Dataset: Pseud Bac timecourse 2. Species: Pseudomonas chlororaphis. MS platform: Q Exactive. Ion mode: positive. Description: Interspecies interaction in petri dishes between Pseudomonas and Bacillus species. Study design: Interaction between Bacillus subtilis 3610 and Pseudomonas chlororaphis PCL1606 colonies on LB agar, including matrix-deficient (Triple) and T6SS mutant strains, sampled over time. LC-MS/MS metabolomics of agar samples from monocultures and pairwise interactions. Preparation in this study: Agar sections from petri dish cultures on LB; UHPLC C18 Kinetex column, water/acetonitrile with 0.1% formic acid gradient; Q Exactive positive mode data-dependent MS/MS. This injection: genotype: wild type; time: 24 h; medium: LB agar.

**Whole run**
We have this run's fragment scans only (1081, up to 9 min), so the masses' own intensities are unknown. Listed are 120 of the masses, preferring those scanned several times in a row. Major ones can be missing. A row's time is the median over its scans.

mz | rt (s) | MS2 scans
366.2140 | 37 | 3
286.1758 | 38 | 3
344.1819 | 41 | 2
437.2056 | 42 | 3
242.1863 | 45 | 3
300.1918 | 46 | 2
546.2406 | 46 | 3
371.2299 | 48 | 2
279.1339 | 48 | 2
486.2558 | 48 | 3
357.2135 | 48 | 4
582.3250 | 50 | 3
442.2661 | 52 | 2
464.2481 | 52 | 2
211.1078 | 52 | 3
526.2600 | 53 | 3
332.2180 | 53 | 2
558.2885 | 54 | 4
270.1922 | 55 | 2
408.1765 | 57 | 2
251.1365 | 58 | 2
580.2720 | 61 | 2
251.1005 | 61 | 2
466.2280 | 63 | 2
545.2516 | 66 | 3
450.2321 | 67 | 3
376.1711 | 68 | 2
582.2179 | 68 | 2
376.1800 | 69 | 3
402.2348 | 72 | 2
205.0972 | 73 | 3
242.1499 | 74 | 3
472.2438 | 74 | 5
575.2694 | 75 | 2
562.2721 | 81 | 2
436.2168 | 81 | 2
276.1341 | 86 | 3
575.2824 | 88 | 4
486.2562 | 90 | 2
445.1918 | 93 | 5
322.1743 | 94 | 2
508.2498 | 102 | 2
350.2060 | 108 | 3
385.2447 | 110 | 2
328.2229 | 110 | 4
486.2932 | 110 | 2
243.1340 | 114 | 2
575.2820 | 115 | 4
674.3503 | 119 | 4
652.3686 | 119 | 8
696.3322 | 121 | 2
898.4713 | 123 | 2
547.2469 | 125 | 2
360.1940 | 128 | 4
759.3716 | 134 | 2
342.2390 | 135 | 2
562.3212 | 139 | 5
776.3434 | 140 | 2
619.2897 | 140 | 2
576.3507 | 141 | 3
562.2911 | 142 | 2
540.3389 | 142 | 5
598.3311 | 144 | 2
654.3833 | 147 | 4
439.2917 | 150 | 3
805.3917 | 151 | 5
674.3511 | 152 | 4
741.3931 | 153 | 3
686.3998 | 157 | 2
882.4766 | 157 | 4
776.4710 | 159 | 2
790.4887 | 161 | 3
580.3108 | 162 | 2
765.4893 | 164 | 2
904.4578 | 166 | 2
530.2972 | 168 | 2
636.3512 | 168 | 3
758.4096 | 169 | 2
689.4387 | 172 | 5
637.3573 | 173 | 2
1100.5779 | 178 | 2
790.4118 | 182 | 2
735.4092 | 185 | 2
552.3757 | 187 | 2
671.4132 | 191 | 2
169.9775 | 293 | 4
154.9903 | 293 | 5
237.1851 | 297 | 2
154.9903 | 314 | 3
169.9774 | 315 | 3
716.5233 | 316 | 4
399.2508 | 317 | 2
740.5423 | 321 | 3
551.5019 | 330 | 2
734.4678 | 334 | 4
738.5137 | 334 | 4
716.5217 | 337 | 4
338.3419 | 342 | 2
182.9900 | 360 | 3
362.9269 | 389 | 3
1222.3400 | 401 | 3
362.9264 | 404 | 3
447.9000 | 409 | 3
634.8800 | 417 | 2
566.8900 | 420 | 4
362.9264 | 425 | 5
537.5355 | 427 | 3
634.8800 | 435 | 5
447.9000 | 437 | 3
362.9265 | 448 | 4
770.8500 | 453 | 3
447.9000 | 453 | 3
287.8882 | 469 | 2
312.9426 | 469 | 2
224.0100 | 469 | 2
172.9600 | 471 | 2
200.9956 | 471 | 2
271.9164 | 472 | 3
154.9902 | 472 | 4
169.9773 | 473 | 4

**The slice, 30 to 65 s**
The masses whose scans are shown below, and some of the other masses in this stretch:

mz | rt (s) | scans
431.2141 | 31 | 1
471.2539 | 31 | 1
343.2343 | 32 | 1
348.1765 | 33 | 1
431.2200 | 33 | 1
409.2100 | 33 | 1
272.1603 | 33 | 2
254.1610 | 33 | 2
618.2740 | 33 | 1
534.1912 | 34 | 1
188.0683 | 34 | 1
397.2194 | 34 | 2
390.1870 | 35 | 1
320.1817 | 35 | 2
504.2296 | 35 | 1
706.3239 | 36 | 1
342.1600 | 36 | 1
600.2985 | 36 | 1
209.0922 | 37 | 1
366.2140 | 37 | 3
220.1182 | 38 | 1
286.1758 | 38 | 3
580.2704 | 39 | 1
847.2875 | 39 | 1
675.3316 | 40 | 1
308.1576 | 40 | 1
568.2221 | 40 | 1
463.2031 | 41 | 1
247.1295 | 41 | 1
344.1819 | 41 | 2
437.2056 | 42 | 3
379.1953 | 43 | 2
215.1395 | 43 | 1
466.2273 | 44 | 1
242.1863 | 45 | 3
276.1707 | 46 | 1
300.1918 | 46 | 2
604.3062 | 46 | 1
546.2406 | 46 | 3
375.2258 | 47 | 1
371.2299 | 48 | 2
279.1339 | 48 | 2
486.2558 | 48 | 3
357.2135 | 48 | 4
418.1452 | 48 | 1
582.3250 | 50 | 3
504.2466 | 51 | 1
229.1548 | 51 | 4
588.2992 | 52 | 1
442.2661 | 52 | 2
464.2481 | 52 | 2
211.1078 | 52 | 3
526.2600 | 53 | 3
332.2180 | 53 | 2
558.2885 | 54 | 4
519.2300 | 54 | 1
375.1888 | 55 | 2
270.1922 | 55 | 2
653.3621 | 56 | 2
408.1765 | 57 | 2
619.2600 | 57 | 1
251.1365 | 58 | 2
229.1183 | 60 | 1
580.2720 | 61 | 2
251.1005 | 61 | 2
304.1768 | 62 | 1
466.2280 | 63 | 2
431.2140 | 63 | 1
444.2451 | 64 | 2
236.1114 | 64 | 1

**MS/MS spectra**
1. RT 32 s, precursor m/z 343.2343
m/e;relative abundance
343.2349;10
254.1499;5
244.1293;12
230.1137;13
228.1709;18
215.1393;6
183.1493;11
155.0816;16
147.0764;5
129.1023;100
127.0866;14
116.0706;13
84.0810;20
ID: Tentatively Lys-Val-Pro, CC(C)C(NC(=O)C(N)CCCCN)C(=O)N1CCCC1C(=O)O or a related isomer (C16H30N4O4, [M+H]+). Estimated probability 0.67.
Assigned peaks:
  84.0810 = C5H10N+
  116.0706 = C5H10NO2+
  127.0866 = C6H11N2O+
  129.1023 = C6H13N2O+
  147.0764 = C5H11N2O3+ (loss of C11H20N2O)
  155.0816 = C7H11N2O2+ (loss of C9H20N2O2)
  183.1493 = C10H19N2O+ (loss of C6H12N2O3)
  215.1393 = C10H19N2O3+ (loss of C6H12N2O)
  228.1709 = C11H22N3O2+ (loss of C5H9NO2)
  230.1137 = C9H16N3O4+ (loss of C7H15N)
  244.1293 = C10H18N3O4+ (loss of C6H13N)
  254.1499 = C12H20N3O3+ (loss of C4H11NO)
  343.2349 = C16H31N4O4+ precursor

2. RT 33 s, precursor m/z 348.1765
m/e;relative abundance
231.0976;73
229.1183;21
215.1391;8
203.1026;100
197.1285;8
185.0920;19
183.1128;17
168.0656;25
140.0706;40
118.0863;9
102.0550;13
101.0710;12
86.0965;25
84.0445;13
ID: Ion C14H26N3O7+, likely [M+H]+ of C14H25N3O7; structure open. Estimated probability 0.98.
Structure candidates for C14H25N3O7 [M+H]+, most likely first:
  Thr-Glu-Val, CC(C)C(NC(=O)C(CCC(=O)O)NC(=O)C(N)C(C)O)C(=O)O (16%)
  Ile-Asp-Thr, CCC(C)C(N)C(=O)NC(CC(=O)O)C(=O)NC(C(=O)O)C(C)O (3%)
  other (81%)
Assigned peaks:
  84.0445 = C4H6NO+
  86.0965 = C5H12N+
  101.0710 = C4H9N2O+
  102.0550 = C4H8NO2+
  118.0863 = C5H12NO2+
  140.0706 = C7H10NO2+
  168.0656 = C8H10NO3+ (loss of C6H16N2O4)
  183.1128 = C9H15N2O2+ (loss of C5H11NO5)
  185.0920 = C8H13N2O3+ (loss of C6H13NO4)
  197.1285 = C10H17N2O2+ (loss of C4H9NO5)
  203.1026 = C8H15N2O4+ (loss of C6H11NO3)
  215.1391 = C10H19N2O3+ (loss of C4H7NO4)
  229.1183 = C10H17N2O4+ (loss of C4H9NO3)
  231.0976 = C9H15N2O5+ (loss of C5H11NO2)

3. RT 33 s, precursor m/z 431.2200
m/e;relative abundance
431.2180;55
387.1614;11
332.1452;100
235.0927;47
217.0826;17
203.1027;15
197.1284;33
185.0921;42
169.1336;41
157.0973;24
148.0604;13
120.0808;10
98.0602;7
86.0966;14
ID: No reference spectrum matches. Ranked ion formulas (unconfirmed): C20H35N2O6S+, score 0.15. Fragments with one fitting formula: 169.1336 C9H17N2O+, 157.0973 C7H13N2O2+, 120.0808 C8H10N+, 98.0602 C5H8NO+, 86.0966 C5H12N+.

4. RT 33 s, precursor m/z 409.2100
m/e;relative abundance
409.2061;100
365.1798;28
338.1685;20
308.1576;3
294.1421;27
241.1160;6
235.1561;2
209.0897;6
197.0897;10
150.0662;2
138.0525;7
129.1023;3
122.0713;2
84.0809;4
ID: Ion formula probably C19H29N4O6+. May be an in-source fragment.

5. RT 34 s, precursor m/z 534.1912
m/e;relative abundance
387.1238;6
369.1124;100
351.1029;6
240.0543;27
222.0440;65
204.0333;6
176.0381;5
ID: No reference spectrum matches. Ranked ion formulas (unconfirmed): C25H32N3O8S+, score 0.31.

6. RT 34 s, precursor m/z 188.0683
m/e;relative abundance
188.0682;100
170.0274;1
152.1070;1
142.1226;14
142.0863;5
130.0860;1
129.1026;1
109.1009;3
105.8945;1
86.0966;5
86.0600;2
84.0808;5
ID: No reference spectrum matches. No formula scored well. Fragments with one fitting formula: 86.0600 C4H8NO+, 84.0808 C5H10N+.

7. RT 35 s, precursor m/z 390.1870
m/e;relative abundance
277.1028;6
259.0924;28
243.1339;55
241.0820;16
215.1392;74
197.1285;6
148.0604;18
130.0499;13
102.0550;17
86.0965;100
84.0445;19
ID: Tentatively Leu-Glu-Glu, CC(C)CC(N)C(=O)NC(CCC(=O)O)C(=O)NC(CCC(=O)O)C(=O)O or a related isomer (C16H27N3O8, [M+H]+). Estimated probability 0.52.
Structure candidates for C16H27N3O8 [M+H]+, most likely first:
  Leu-Glu-Glu, CC(C)CC(N)C(=O)NC(CCC(=O)O)C(=O)NC(CCC(=O)O)C(=O)O (40%)
  Ile-Glu-Glu, CCC(C)C(N)C(=O)NC(CCC(=O)O)C(=O)NC(CCC(=O)O)C(=O)O (6%)
  other (54%)
Assigned peaks:
  84.0445 = C4H6NO+
  86.0965 = C5H12N+
  102.0550 = C4H8NO2+
  130.0499 = C5H8NO3+
  148.0604 = C5H10NO4+
  197.1285 = C10H17N2O2+ (loss of C6H11NO6)
  215.1392 = C10H19N2O3+ (loss of C6H9NO5)
  241.0820 = C10H13N2O5+ (loss of C6H15NO3)
  243.1339 = C11H19N2O4+ (loss of C5H9NO4)
  259.0924 = C10H15N2O6+ (loss of C6H13NO2)
  277.1028 = C10H17N2O7+ (loss of C6H11NO)

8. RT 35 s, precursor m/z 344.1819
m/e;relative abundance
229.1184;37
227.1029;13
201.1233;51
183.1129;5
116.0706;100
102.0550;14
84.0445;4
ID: Tentatively Val-Glu-Pro, CC(C)C(N)C(=O)NC(CCC(=O)O)C(=O)N1CCCC1C(=O)O or a related isomer (C15H25N3O6, [M+H]+). Estimated probability 0.65.
Assigned peaks:
  84.0445 = C4H6NO+
  102.0550 = C4H8NO2+
  116.0706 = C5H10NO2+
  183.1129 = C9H15N2O2+ (loss of C6H11NO4)
  201.1233 = C9H17N2O3+ (loss of C6H9NO3)
  227.1029 = C10H15N2O4+ (loss of C5H11NO2)
  229.1184 = C10H17N2O4+ (loss of C5H9NO2)

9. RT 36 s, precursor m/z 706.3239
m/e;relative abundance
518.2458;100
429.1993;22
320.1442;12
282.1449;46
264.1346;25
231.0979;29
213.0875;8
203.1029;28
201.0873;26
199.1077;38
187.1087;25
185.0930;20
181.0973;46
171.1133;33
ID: Ion C28H48N7O14+, likely [M+H]+ of C28H47N7O14; structure open. Estimated probability 0.77.
Assigned peaks:
  171.1133 = C8H15N2O2+
  181.0973 = C9H13N2O2+
  185.0930 = C8H13N2O3+
  187.1087 = C8H15N2O3+
  199.1077 = C9H15N2O3+
  201.0873 = C8H13N2O4+
  203.1029 = C8H15N2O4+
  231.0979 = C9H15N2O5+
  264.1346 = C13H18N3O3+
  282.1449 = C13H20N3O4+

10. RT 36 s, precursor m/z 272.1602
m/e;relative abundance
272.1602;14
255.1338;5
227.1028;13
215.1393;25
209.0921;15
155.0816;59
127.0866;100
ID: Likely Gly-Pro-Val, CC(C)C(NC(=O)C1CCCN1C(=O)CN)C(=O)O or a close isomer (C12H21N3O4, [M+H]+). Estimated probability 0.74.
Assigned peaks:
  127.0866 = C6H11N2O+ (loss of C6H11NO3)
  155.0816 = C7H11N2O2+ (loss of C5H11NO2)
  209.0921 = C10H13N2O3+
  215.1393 = C10H19N2O3+ (loss of C2H3NO)
  227.1028 = C10H15N2O4+ (loss of C2H7N)
  255.1338 = C12H19N2O4+ (loss of NH3)
  272.1602 = C12H22N3O4+ precursor

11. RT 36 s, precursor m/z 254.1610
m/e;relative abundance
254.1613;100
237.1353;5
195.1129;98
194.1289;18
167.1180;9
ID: Tentatively Verpacamide A, NC(N)=NCCCC1NC(=O)C2CCCN2C1=O or a related isomer (C11H19N5O2, [M+H]+). Estimated probability 0.60.
Assigned peaks:
  167.1180 = C9H15N2O+ (loss of C2H5N3O)
  194.1289 = C10H16N3O+ (loss of CH4N2O)
  195.1129 = C10H15N2O2+ (loss of CH5N3)
  237.1353 = C11H17N4O2+ (loss of NH3)
  254.1613 = C11H20N5O2+ precursor

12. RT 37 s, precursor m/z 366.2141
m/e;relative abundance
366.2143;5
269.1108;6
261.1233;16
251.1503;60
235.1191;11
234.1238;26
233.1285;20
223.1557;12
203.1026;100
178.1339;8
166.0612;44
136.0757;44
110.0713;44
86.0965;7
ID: Tentatively CC(C)CC(N)C(=O)NC(Cc1cnc[nH]1)C(=O)N1CCCC1C(=O)O or a related isomer (C17H27N5O4, [M+H]+). Estimated probability 0.52.
Structure candidates for C17H27N5O4 [M+H]+, most likely first:
  CC(C)CC(N)C(=O)NC(Cc1cnc[nH]1)C(=O)N1CCCC1C(=O)O (39%)
  CCC(C)C(N)C(=O)NC(Cc1cnc[nH]1)C(=O)N1CCCC1C(=O)O (17%)
  other (44%)
Assigned peaks:
  86.0965 = C5H12N+
  110.0713 = C5H8N3+
  136.0757 = C8H10NO+
  166.0612 = C7H8N3O2+
  178.1339 = C10H16N3+ (loss of C7H12N2O4)
  203.1026 = C8H15N2O4+ (loss of C9H13N3)
  223.1557 = C11H19N4O+ (loss of C6H9NO3)
  233.1285 = C13H17N2O2+ (loss of C4H11N3O2)
  234.1238 = C12H16N3O2+ (loss of C5H12N2O2)
  235.1191 = C11H15N4O2+ (loss of C6H13NO2)
  251.1503 = C12H19N4O2+ (loss of C5H9NO2)
  261.1233 = C14H17N2O3+ (loss of C3H11N3O)
  366.2143 = C17H28N5O4+ precursor

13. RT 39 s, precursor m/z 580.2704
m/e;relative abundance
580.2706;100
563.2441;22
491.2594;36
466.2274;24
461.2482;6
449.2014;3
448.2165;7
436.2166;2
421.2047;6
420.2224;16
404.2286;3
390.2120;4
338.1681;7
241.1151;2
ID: Tentatively CC(C)CC(NC(=O)C(N)CO)C(=O)N1CCCC1C(=O)NC(CCC(N)=O)C(=O)NC(CC(N)=O)C(=O)O or a related isomer (C23H39N7O9, [M+Na]+). Estimated probability 0.52.
Structure candidates for C23H39N7O9 [M+Na]+, most likely first:
  CC(C)CC(NC(=O)C(N)CO)C(=O)N1CCCC1C(=O)NC(CCC(N)=O)C(=O)NC(CC(N)=O)C(=O)O (23%)
  other (77%)
Assigned peaks:
  563.2441 = C23H36N6NaO9+ (loss of NH3)
  580.2706 = C23H39N7NaO9+ precursor

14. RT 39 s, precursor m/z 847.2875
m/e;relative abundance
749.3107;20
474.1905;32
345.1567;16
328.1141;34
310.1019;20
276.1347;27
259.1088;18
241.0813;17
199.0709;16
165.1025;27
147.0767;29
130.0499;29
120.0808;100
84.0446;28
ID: Ion formula probably C32H48N8O17P+. Estimated probability 0.57.
Assigned peaks:
  84.0446 = C4H6NO+
  120.0808 = C8H10N+
  130.0499 = C5H8NO3+
  147.0767 = C5H11N2O3+
  165.1025 = C9H13N2O+
  276.1347 = C14H18N3O3+
  749.3107 = C32H45N8O13+ (loss of H3PO4)

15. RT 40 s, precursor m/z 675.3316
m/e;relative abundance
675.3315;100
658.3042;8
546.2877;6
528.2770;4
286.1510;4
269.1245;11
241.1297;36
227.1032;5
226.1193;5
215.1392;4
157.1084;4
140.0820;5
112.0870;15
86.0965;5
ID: Ion C27H47N8O12+, likely [M+H]+ of C27H46N8O12; structure open. Estimated probability 0.85. Likely class: Polypeptides.
Structure candidates for C27H46N8O12 [M+H]+, most likely first:
  CCC(C)C(NC(=O)C(CCC(=O)O)NC(=O)C(N)CCCNC(=N)N)C(=O)NC(CCC(=O)O)C(=O)NC(CCC(=O)O)C(=O)O (in silico) (9%)
  CC(C)CC(NC(=O)C(CCC(=O)O)NC(=O)C(N)CCCN=C(N)N)C(=O)NC(CCC(=O)O)C(=O)NC(CCC(=O)O)C(=O)O (8%)
  other (83%)
Assigned peaks:
  86.0965 = C5H12N+
  112.0870 = C5H10N3+
  140.0820 = C6H10N3O+
  157.1084 = C6H13N4O+
  215.1392 = C10H19N2O3+
  226.1193 = C10H16N3O3+
  241.1297 = C10H17N4O3+
  269.1245 = C11H17N4O4+
  286.1510 = C11H20N5O4+
  546.2877 = C22H40N7O9+ (loss of C5H7NO3)
  658.3042 = C27H44N7O12+ (loss of NH3)
  675.3315 = C27H47N8O12+ precursor

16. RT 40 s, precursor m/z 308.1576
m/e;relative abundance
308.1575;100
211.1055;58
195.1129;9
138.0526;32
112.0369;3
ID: Ion C13H23N3NaO4+, likely [M+Na]+ of C13H23N3O4; structure open. Estimated probability 0.80.
Structure candidates for C13H23N3O4 [M+Na]+, most likely first:
  Ala-Val-Pro, CC(N)C(=O)NC(C(=O)N1CCCC1C(=O)O)C(C)C (49%)
  other (51%)
Assigned peaks:
  112.0369 = C3H7NNaO2+ (loss of C10H16N2O2)
  138.0526 = C5H9NNaO2+ (loss of C8H14N2O2)
  195.1129 = C10H15N2O2+ (loss of C3H8NNaO2)
  211.1055 = C8H16N2NaO3+ (loss of C5H7NO)
  308.1575 = C13H23N3NaO4+ precursor

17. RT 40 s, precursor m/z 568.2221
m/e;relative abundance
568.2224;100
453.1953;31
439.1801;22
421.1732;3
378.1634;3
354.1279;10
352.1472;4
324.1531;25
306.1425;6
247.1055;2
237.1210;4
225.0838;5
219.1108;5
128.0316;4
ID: Ion C22H35N5NaO11+, likely [M+Na]+ of C22H35N5O11; structure open. Estimated probability 0.89.
Structure candidates for C22H35N5O11 [M+Na]+, most likely first:
  CC(C)C(NC(=O)C(N)CC(=O)O)C(=O)N1CCCC1C(=O)NC(CO)C(=O)NC(CCC(=O)O)C(=O)O (in silico) (12%)
  other (88%)
Assigned peaks:
  128.0316 = C3H7NNaO3+
  219.1108 = C10H16N2NaO2+
  237.1210 = C10H18N2NaO3+
  247.1055 = C11H16N2NaO3+
  306.1425 = C13H21N3NaO4+
  324.1531 = C13H23N3NaO5+
  354.1279 = C13H21N3NaO7+
  439.1801 = C17H28N4NaO8+ (loss of C5H7NO3)
  453.1953 = C18H30N4NaO8+ (loss of C4H5NO3)
  568.2224 = C22H35N5NaO11+ precursor

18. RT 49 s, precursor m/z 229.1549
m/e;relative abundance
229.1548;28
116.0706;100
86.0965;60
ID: Ion C11H21N2O3+, likely [M+H]+ of C11H20N2O3; structure open. Estimated probability 1.00.
Structure candidates for C11H20N2O3 [M+H]+, most likely first:
  H-Ile-Pro-OH, CCC(C)C(N)C(=O)N1CCCC1C(=O)O (18%)
  Leucylproline, CC(C)CC(N)C(=O)N1CCCC1C(=O)O (14%)
  other (68%)
Assigned peaks:
  86.0965 = C5H12N+ (loss of C6H9NO3)
  116.0706 = C5H10NO2+ (loss of C6H11NO)
  229.1548 = C11H21N2O3+ precursor

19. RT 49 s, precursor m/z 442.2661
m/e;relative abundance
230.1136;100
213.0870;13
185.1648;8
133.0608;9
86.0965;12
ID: Ion C20H36N5O6+, likely [M+H]+ of C20H35N5O6; structure open. Estimated probability 0.98.
Structure candidates for C20H35N5O6 [M+H]+, most likely first:
  CCC(C)C(N)C(=O)NC(C(=O)N1CCCC1C(=O)NC(CC(N)=O)C(=O)O)C(C)C (in silico) (10%)
  CC(C)CC(N)C(=O)NC(C(=O)N1CCCC1C(=O)NC(CC(N)=O)C(=O)O)C(C)C (in silico) (7%)
  other (83%)
Assigned peaks:
  86.0965 = C5H12N+
  133.0608 = C4H9N2O3+
  185.1648 = C10H21N2O+
  213.0870 = C9H13N2O4+
  230.1136 = C9H16N3O4+

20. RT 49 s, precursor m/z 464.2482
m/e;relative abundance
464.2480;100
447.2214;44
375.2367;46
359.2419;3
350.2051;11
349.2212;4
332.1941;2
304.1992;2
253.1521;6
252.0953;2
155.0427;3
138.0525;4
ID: Appears at about the same time as scan 19, and together they fit one molecule, C20H35N5O6, as [M+H]+ there and [M+Na]+ here. That would make the ion C20H35N5NaO6+.
Structure candidates for C20H35N5O6 [M+Na]+, most likely first:
  CC(C)CC(N)C(=O)NC(C(=O)N1CCCC1C(=O)NC(CC(N)=O)C(=O)O)C(C)C (in silico) (13%)
  CCC(C)C(N)C(=O)NC(C(=O)N1CCCC1C(=O)NC(CC(N)=O)C(=O)O)C(C)C (in silico) (3%)
  other (84%)
Assigned peaks:
  138.0525 = C5H9NNaO2+
  155.0427 = C4H8N2NaO3+
  252.0953 = C9H15N3NaO4+
  253.1521 = C11H22N2NaO3+
  349.2212 = C16H30N4NaO3+ (loss of C4H5NO3)
  350.2051 = C16H29N3NaO4+ (loss of C4H6N2O2)
  375.2367 = C18H32N4NaO3+ (loss of C2H3NO3)
  447.2214 = C20H32N4NaO6+ (loss of NH3)
  464.2480 = C20H35N5NaO6+ precursor

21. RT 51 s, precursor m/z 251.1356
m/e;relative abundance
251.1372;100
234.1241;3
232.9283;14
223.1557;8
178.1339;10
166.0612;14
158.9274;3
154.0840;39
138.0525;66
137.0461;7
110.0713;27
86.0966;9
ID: Ion C11H20N2NaO3+, likely [M+Na]+ of C11H20N2O3; structure open. Estimated probability 0.82. Likely class: Carboxylic acids and derivatives. Another ion of the same compound would help confirm this.
Assigned peaks:
  86.0966 = C5H12N+ (loss of C6H8NNaO3)
  138.0525 = C5H9NNaO2+ (loss of C6H11NO)
  154.0840 = C6H13NNaO2+ (loss of C5H7NO)
  251.1372 = C11H20N2NaO3+ precursor

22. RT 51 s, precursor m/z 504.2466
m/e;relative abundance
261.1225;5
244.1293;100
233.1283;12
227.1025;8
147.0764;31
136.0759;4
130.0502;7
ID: The ion is C24H34N5O7+. Estimated probability 1.00.
Assigned peaks:
  130.0502 = C5H8NO3+
  136.0759 = C8H10NO+
  147.0764 = C5H11N2O3+
  227.1025 = C10H15N2O4+
  233.1283 = C13H17N2O2+
  244.1293 = C10H18N3O4+
  261.1225 = C14H17N2O3+

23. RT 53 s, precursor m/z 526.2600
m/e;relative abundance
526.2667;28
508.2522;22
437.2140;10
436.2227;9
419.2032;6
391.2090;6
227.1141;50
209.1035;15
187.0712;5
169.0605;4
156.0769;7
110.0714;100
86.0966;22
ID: Ion C22H36N7O8+, likely [M+H]+ of C22H35N7O8; structure open. Estimated probability 0.99. Likely class: Polypeptides.
Structure candidates for C22H35N7O8 [M+H]+, most likely first:
  CCC(C)C(NC(=O)CNC(=O)C(N)CCC(=O)O)C(=O)NC(Cc1cnc[nH]1)C(=O)NC(C)C(=O)O (in silico) (14%)
  CC(C)CC(NC(=O)CNC(=O)C(N)CCC(=O)O)C(=O)NC(Cc1cnc[nH]1)C(=O)NC(C)C(=O)O (8%)
  other (78%)
Assigned peaks:
  86.0966 = C5H12N+
  110.0714 = C5H8N3+
  156.0769 = C6H10N3O2+
  169.0605 = C7H9N2O3+
  187.0712 = C7H11N2O4+
  209.1035 = C9H13N4O2+
  227.1141 = C9H15N4O3+
  419.2032 = C19H27N6O5+ (loss of C3H9NO3)
  437.2140 = C19H29N6O6+ (loss of C3H7NO2)
  508.2522 = C22H34N7O7+ (loss of H2O)
  526.2667 = C22H36N7O8+ precursor

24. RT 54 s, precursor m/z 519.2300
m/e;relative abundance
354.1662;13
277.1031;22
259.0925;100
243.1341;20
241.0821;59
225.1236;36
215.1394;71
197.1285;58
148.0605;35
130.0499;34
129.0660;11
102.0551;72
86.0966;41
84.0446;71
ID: Ion C21H35N4O11+, likely [M+H]+ of C21H34N4O11; structure open. Estimated probability 1.00.
Structure candidates for C21H34N4O11 [M+H]+, most likely first:
  CC(C)CC(NC(=O)C(N)CCC(=O)O)C(=O)NC(CCC(=O)O)C(=O)NC(CCC(=O)O)C(=O)O (in silico) (15%)
  other (85%)
Assigned peaks:
  84.0446 = C4H6NO+
  86.0966 = C5H12N+
  102.0551 = C4H8NO2+
  129.0660 = C5H9N2O2+
  130.0499 = C5H8NO3+
  148.0605 = C5H10NO4+
  197.1285 = C10H17N2O2+
  215.1394 = C10H19N2O3+
  225.1236 = C11H17N2O3+
  241.0821 = C10H13N2O5+
  243.1341 = C11H19N2O4+
  259.0925 = C10H15N2O6+
  277.1031 = C10H17N2O7+
  354.1662 = C16H24N3O6+ (loss of C5H11NO5)

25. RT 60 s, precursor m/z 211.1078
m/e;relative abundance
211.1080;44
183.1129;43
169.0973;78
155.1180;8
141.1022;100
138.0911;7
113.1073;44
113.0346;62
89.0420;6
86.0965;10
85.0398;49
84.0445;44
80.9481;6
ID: The ion is C10H15N2O3+. Estimated probability 0.94.
Structure candidates for C10H14N2O3 [M+H]+, most likely first:
  1-acetyl-3-(2-methylpropylidene)piperazine-2,5-dione, CC(=O)N1CC(=O)NC(=CC(C)C)C1=O (15%)
  other (85%)
Assigned peaks:
  84.0445 = C4H6NO+ (loss of C6H9NO2)
  85.0398 = C3H5N2O+ (loss of C7H10O2)
  86.0965 = C5H12N+ (loss of C5H3NO3)
  113.0346 = C4H5N2O2+ (loss of C6H10O)
  113.1073 = C6H13N2+ (loss of C4H2O3)
  138.0911 = C8H12NO+ (loss of C2H3NO2)
  141.1022 = C7H13N2O+ (loss of C3H2O2)
  155.1180 = C8H15N2O+ (loss of C2O2)
  169.0973 = C8H13N2O2+ (loss of C2H2O)
  183.1129 = C9H15N2O2+ (loss of CO)
  211.1080 = C10H15N2O3+ precursor

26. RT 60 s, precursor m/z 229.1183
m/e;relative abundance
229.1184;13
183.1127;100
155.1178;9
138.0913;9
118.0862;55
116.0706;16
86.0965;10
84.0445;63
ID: Tentative: Pyroglutamylvaline (C10H16N2O4, [M+H]+), CC(C)C(NC(=O)C1CCC(=O)N1)C(=O)O, or a close isomer.
Assigned peaks:
  84.0445 = C4H6NO+ (loss of C6H11NO3)
  86.0965 = C5H12N+ (loss of C5H5NO4)
  116.0706 = C5H10NO2+ (loss of C5H7NO2)
  118.0862 = C5H12NO2+ (loss of C5H5NO2)
  138.0913 = C8H12NO+ (loss of C2H5NO3)
  155.1178 = C8H15N2O+ (loss of C2H2O3)
  183.1127 = C9H15N2O2+ (loss of CH2O2)
  229.1184 = C10H17N2O4+ precursor

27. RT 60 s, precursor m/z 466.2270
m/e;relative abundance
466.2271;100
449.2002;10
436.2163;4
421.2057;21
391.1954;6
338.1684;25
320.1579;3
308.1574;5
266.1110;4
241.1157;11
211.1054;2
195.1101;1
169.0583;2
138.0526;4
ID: Ion C19H33N5NaO7+, likely [M+Na]+ of C19H33N5O7; structure open. Estimated probability 0.96.
Assigned peaks:
  138.0526 = C5H9NNaO2+
  169.0583 = C5H10N2NaO3+
  195.1101 = C8H16N2NaO2+
  211.1054 = C8H16N2NaO3+
  241.1157 = C9H18N2NaO4+
  266.1110 = C10H17N3NaO4+
  391.1954 = C17H28N4NaO5+ (loss of C2H5NO2)
  421.2057 = C18H30N4NaO6+ (loss of CH3NO)
  436.2163 = C18H31N5NaO6+ (loss of CH2O)
  449.2002 = C19H30N4NaO7+ (loss of NH3)
  466.2271 = C19H33N5NaO7+ precursor

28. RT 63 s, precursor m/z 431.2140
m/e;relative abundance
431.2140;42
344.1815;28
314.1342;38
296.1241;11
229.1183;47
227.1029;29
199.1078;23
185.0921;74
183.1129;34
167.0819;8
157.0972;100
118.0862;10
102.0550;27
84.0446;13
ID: Ion C18H31N4O8+, likely [M+H]+ of C18H30N4O8; structure open. Estimated probability 0.98.
Structure candidates for C18H30N4O8 [M+H]+, most likely first:
  CC(C)C(NC(=O)C(CCC(=O)O)NC(=O)C1CCCN1C(=O)C(N)CO)C(=O)O (in silico) (22%)
  other (78%)
Assigned peaks:
  84.0446 = C4H6NO+
  102.0550 = C4H8NO2+
  118.0862 = C5H12NO2+
  157.0972 = C7H13N2O2+
  167.0819 = C8H11N2O2+
  183.1129 = C9H15N2O2+
  185.0921 = C8H13N2O3+
  199.1078 = C9H15N2O3+
  227.1029 = C10H15N2O4+
  229.1183 = C10H17N2O4+
  296.1241 = C13H18N3O5+ (loss of C5H13NO3)
  314.1342 = C13H20N3O6+ (loss of C5H11NO2)
  344.1815 = C15H26N3O6+ (loss of C3H5NO2)
  431.2140 = C18H31N4O8+ precursor

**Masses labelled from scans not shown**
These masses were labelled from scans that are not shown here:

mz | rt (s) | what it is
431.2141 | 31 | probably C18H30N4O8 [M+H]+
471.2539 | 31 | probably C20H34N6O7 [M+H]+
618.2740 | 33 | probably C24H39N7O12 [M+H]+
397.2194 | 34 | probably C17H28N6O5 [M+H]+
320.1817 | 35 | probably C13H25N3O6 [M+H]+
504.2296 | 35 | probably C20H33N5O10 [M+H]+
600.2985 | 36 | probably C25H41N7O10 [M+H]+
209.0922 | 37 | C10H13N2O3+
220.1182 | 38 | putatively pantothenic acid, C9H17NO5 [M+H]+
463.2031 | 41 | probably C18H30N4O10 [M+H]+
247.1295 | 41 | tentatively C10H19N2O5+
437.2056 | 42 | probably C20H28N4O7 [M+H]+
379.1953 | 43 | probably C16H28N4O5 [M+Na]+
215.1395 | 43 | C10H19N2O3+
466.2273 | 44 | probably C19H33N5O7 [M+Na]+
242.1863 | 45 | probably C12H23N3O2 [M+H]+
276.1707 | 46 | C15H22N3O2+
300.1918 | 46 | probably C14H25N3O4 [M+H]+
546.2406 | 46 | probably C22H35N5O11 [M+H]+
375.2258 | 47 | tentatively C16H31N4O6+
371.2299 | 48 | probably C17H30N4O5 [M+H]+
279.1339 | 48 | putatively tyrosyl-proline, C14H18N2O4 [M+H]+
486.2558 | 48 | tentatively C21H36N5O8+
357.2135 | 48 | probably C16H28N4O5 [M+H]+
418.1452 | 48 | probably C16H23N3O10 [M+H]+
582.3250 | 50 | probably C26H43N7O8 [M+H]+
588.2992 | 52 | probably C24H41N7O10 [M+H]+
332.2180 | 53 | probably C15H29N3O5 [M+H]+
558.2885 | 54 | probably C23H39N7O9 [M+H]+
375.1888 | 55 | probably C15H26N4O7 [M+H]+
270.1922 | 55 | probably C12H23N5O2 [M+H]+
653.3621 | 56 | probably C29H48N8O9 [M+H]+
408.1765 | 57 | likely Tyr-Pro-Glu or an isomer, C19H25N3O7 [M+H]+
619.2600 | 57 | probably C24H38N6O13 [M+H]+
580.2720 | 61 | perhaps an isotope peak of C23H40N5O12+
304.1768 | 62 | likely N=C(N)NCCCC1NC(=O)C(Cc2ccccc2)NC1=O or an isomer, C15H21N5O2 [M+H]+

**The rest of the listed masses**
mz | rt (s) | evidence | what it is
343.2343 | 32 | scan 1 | tentatively Lys-Val-Pro or an isomer, C16H30N4O4 [M+H]+
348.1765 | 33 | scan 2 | probably C14H25N3O7 [M+H]+
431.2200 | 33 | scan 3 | unlabelled
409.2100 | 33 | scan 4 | tentatively C19H29N4O6+
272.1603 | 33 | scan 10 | likely Gly-Pro-Val or an isomer, C12H21N3O4 [M+H]+
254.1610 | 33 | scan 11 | tentatively Verpacamide A or an isomer, C11H19N5O2 [M+H]+
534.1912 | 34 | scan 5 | unlabelled
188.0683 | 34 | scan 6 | unlabelled
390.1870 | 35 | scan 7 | tentatively Leu-Glu-Glu or an isomer, C16H27N3O8 [M+H]+
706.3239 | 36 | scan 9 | probably C28H47N7O14 [M+H]+
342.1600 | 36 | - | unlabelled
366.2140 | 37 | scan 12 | tentatively CC(C)CC(N)C(=O)NC(Cc1cnc[nH]1)C(=O)N1CCCC1C(=O)O or an isomer, C17H27N5O4 [M+H]+
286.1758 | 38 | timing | probably [M+H]+ of the molecule that gives 308.1576 (C13H23N3O4)
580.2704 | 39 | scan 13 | tentatively CC(C)CC(NC(=O)C(N)CO)C(=O)N1CCCC1C(=O)NC(CCC(N)=O)C(=O)NC(CC(N)=O)C(=O)O or an isomer, C23H39N7O9 [M+Na]+
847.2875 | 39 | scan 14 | tentatively C32H48N8O17P+
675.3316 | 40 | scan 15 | probably C27H46N8O12 [M+H]+
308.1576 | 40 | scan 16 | probably C13H23N3O4 [M+Na]+
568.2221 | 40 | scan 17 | probably C22H35N5O11 [M+Na]+
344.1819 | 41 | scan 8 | tentatively Val-Glu-Pro or an isomer, C15H25N3O6 [M+H]+
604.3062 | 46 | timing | probably [M+Na]+ of the molecule that gives 582.3250 (C26H43N7O8)
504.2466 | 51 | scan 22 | C24H34N5O7+
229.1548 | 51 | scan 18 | probably C11H20N2O3 [M+H]+
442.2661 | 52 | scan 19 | probably C20H35N5O6 [M+H]+
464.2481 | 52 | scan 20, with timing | probably [M+Na]+ of the molecule that gives 442.2661 (C20H35N5O6)
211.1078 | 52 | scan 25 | C10H15N2O3+
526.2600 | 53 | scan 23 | probably C22H35N7O8 [M+H]+
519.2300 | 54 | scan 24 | probably C21H34N4O11 [M+H]+
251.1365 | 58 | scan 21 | probably C11H20N2O3 [M+Na]+
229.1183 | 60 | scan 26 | tentatively Pyroglutamylvaline or an isomer, C10H16N2O4 [M+H]+
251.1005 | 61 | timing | probably [M+Na]+ of the molecule that gives 229.1183 (tentatively Pyroglutamylvaline or an isomer)
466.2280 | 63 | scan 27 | probably C19H33N5O7 [M+Na]+
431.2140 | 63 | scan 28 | probably C18H30N4O8 [M+H]+
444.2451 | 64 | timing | probably [M+H]+ of the molecule that gives 466.2280 (C19H33N5O7)
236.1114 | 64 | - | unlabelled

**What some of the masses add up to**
- At 40 s, 2 masses probably come from one molecule, C13H23N3O4: 308.1576 [M+Na]+ and 286.1758 [M+H]+.
- At 50 s, 2 masses probably come from one molecule, C26H43N7O8: 582.3250 [M+H]+ and 604.3062 [M+Na]+.
- At 52 s, 2 masses probably come from one molecule, C20H35N5O6: 442.2661 [M+H]+ and 464.2481 [M+Na]+.
- At 60 s, 2 masses probably come from one molecule, tentatively Pyroglutamylvaline or an isomer (C10H16N2O4): 229.1183 [M+H]+ and 251.1005 [M+Na]+.
- At 63 s, 2 masses probably come from one molecule, C19H33N5O7: 466.2280 [M+Na]+ and 444.2451 [M+H]+.